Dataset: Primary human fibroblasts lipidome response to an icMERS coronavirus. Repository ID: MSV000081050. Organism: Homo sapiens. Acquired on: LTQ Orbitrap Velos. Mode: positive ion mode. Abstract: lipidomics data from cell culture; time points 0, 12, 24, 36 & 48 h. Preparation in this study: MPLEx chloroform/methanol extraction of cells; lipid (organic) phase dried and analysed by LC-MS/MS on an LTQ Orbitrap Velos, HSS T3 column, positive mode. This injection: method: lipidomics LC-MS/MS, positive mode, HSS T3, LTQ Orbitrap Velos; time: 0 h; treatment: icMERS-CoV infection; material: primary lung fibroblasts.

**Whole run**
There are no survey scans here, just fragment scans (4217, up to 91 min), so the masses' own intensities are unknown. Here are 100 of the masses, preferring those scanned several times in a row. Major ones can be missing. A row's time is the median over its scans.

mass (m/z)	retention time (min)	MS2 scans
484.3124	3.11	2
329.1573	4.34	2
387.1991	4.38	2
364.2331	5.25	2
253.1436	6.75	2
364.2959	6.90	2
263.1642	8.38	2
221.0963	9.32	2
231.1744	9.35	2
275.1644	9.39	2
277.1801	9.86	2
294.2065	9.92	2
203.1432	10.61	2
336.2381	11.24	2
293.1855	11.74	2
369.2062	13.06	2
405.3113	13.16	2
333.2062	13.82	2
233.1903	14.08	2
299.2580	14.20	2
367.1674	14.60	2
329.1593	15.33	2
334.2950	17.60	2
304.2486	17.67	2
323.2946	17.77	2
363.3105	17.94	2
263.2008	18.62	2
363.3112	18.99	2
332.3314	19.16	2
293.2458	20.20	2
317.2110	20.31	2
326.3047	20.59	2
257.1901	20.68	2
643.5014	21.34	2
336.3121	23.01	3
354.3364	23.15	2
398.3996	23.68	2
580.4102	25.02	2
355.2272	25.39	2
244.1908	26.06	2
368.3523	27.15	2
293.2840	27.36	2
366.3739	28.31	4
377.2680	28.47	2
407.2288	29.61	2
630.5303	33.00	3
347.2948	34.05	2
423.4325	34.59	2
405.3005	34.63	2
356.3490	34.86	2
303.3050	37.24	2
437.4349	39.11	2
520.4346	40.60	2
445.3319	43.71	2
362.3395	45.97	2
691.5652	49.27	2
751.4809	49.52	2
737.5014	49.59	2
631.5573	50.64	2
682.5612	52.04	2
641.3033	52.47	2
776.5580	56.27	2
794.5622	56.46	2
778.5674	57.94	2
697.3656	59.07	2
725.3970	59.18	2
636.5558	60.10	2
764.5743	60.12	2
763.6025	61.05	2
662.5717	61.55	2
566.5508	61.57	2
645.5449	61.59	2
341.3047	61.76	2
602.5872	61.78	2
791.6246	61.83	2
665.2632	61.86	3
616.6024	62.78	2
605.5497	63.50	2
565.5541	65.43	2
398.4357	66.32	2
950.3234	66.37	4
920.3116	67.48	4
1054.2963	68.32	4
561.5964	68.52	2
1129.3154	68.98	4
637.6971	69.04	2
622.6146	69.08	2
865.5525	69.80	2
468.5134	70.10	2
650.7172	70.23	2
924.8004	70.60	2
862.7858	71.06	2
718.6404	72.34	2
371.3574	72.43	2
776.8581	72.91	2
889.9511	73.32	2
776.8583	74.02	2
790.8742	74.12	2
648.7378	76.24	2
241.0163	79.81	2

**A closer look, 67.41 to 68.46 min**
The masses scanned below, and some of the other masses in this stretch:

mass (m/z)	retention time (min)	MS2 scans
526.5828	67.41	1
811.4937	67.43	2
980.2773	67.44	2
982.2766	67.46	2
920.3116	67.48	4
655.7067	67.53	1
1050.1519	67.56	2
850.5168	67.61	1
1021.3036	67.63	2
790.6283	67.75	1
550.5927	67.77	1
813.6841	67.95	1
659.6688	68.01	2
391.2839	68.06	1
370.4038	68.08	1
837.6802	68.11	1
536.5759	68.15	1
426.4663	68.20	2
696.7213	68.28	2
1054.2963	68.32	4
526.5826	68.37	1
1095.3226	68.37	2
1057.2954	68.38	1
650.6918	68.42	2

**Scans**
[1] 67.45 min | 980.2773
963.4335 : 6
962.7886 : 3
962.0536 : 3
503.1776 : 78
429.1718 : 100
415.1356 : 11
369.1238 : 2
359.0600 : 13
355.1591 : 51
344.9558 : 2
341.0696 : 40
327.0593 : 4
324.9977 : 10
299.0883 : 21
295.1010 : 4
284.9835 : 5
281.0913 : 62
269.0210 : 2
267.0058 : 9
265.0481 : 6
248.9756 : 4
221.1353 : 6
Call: Reads as siloxane background ion. This scan alone may not settle the call. Confidence 0.93.

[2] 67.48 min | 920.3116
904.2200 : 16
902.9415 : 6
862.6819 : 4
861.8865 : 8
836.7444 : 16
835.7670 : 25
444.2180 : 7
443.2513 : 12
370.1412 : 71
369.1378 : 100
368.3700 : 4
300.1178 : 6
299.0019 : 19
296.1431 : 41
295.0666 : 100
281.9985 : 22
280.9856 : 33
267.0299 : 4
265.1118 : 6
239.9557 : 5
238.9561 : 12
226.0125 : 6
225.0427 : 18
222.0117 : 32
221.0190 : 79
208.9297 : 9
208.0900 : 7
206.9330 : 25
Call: Reads as siloxane background ion. This scan alone may not settle the call. Confidence 0.93.

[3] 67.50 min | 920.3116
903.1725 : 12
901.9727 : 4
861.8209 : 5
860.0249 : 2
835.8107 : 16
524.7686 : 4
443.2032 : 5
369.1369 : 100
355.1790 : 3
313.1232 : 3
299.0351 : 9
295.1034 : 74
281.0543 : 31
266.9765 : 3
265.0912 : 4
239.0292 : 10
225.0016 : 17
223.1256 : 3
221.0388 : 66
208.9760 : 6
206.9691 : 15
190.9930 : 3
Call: Reads as siloxane background ion. This scan alone may not settle the call. Confidence 0.93.

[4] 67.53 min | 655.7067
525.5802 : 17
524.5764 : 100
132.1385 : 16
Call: Reads as inorganic or metal-containing ion. Confidence 0.80.

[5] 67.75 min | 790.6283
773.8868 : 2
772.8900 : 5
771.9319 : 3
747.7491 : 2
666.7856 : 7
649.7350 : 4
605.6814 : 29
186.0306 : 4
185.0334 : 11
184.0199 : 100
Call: Best ion formula, uncertain: C44H89NO8P+. This scan alone may not settle the call.

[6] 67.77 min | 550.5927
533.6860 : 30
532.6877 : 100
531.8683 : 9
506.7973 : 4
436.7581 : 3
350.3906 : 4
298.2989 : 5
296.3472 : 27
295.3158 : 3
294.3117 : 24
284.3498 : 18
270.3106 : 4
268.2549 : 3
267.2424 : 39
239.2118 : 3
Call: Best ion formula, uncertain: C37H76NO+. This scan alone may not settle the call.

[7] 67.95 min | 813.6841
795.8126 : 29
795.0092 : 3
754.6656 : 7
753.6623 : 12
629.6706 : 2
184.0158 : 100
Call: Tentatively the lipid SM 42:2;O2 (C47H93N2O6P, [M+H]+). This scan alone may not settle the call. Confidence 0.66.
Peak formulas, by exact mass: 753.6623 = C45H90N2O4P+ | 184.0158 = C7H7NO3P+

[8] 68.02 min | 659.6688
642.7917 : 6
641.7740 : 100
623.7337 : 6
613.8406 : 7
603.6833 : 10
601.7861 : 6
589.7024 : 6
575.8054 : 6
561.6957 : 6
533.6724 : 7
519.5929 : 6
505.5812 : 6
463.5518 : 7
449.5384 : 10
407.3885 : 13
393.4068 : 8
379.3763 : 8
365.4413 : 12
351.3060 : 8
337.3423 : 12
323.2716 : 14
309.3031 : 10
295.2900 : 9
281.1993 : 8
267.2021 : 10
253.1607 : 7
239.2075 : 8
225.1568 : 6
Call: Best ion formula, uncertain: C45H87O2+. This ion alone may not settle the call. Some main peaks are unassigned, so the spectrum may be mixed.

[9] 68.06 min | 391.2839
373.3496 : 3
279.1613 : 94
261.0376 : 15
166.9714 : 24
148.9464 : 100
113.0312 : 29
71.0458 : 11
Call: Best ion formula, uncertain: C24H39O4+. Some main peaks are unassigned, so the spectrum may be mixed.

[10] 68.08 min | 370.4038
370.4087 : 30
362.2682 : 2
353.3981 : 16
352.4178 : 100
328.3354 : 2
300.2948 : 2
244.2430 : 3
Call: Best ion formula, uncertain: C24H52NO+. This scan alone may not settle the call. Some main peaks are unassigned, so the spectrum may be mixed.

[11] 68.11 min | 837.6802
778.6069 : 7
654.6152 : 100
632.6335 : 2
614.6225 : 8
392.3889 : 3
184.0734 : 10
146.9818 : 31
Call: Probably SM 42:1;O2, C47H95N2O6P, as [M+Na]+. Confidence 0.81.
Peak formulas, by exact mass: 778.6069 = C44H86NNaO6P+ | 654.6152 = C42H81NNaO2+ | 146.9818 = C2H5NaO4P+

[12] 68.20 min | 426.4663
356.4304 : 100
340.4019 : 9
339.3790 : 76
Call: The ion is C28H60NO+. This scan alone may not settle the call. Some main peaks are unassigned, so the spectrum may be mixed.

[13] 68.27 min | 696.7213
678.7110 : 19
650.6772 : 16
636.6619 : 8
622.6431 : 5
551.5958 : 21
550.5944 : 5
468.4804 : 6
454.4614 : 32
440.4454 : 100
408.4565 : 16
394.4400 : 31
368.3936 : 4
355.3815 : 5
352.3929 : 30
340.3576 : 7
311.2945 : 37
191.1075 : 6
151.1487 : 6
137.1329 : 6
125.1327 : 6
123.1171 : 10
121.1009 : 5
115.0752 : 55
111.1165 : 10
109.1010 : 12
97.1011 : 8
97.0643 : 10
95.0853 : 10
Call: Losses from the precursor: H2O to 678.7110. Ranked ion formulas (unconfirmed): C45H94NO3+ 0.83. If right, neutral C45H93NO3, [M+H]+. If C45H94NO3+: fragments: 678.7110 C45H92NO2+, 550.5944 C37H76NO+, 454.4614 C29H60NO2+, 440.4454 C28H58NO2+, 408.4565 C28H58N+, 394.4400 C27H56N+, 352.3929 C24H50N+, 340.3576 C22H46NO+, 311.2945 C20H39O2+, 151.1487 C11H19+, 137.1329 C10H17+, 125.1327 C9H17+, 123.1171 C9H15+, 121.1009 C9H13+, 115.0752 C6H11O2+, 111.1165 C8H15+, 109.1010 C8H13+, 97.1011 C7H13+, 97.0643 C6H9O+, 95.0853 C7H11+.

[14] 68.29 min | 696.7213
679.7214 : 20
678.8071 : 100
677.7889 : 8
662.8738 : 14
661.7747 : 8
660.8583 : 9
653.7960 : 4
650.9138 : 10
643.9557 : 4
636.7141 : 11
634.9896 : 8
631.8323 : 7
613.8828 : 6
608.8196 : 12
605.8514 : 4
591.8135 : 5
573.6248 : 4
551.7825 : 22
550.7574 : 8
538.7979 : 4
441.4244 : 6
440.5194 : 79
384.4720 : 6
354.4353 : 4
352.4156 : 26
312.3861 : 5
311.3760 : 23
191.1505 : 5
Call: Reads as inorganic or metal-containing ion. Confidence 0.65.

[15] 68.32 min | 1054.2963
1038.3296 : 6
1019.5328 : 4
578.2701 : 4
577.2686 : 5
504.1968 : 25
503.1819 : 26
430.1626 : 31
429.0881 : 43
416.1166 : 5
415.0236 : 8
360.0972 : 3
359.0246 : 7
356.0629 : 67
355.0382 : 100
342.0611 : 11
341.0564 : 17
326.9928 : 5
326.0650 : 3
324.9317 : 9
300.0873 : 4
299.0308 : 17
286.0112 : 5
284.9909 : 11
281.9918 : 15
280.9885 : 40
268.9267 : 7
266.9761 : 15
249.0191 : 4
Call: Reads as siloxane background ion. This scan alone may not settle the call. Confidence 0.93.

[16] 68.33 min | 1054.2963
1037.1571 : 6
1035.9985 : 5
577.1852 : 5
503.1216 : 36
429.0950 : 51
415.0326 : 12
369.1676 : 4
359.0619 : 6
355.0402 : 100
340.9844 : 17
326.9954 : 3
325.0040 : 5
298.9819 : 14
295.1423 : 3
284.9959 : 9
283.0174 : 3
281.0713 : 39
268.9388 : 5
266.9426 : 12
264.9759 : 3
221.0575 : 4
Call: Reads as siloxane background ion. This scan alone may not settle the call. Confidence 0.93.

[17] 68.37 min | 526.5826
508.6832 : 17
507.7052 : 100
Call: Reads as inorganic or metal-containing ion. Confidence 0.80.

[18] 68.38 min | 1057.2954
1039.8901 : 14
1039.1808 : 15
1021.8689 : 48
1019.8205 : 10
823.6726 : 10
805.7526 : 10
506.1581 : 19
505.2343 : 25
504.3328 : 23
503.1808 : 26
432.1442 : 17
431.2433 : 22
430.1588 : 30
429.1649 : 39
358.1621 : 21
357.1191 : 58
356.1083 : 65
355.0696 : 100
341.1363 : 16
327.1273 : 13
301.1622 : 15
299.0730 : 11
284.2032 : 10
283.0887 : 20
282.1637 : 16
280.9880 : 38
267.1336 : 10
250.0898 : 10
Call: Reads as siloxane background ion. This scan alone may not settle the call. Confidence 0.93.

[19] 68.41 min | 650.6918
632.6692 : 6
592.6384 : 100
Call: Reads as inorganic or metal-containing ion. This scan alone may not settle the call. Confidence 0.78.

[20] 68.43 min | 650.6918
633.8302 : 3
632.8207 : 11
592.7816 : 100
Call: Reads as inorganic or metal-containing ion. Confidence 0.80.

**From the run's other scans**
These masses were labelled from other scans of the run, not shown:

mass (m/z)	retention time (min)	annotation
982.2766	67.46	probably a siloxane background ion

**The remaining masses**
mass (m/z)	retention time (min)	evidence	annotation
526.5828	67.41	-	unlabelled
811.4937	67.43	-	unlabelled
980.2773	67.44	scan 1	probably a siloxane background ion
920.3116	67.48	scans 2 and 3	probably a siloxane background ion
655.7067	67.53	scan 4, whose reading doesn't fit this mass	unlabelled
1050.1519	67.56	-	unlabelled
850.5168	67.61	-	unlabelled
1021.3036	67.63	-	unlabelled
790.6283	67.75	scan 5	tentatively C44H89NO8P+
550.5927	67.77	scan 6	tentatively C37H76NO+
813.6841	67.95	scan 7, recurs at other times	tentatively SM 42:2;O2, C47H93N2O6P [M+H]+ (perhaps background, or a peak's tail)
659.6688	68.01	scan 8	tentatively C45H87O2+ (the spectrum may be mixed)
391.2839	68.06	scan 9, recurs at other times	tentatively C24H39O4+ (the spectrum may be mixed) (perhaps background, or a peak's tail)
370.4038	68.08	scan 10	tentatively C24H52NO+ (the spectrum may be mixed)
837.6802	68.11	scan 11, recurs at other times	likely SM 42:1;O2, C47H95N2O6P [M+Na]+ (perhaps background, or a peak's tail)
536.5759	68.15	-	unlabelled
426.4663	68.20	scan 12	probably C28H60NO+ (the spectrum may be mixed)
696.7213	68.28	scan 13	unlabelled
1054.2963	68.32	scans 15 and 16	probably a siloxane background ion
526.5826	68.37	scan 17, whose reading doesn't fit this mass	unlabelled
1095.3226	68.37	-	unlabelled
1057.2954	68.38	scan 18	probably a siloxane background ion
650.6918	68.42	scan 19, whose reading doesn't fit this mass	unlabelled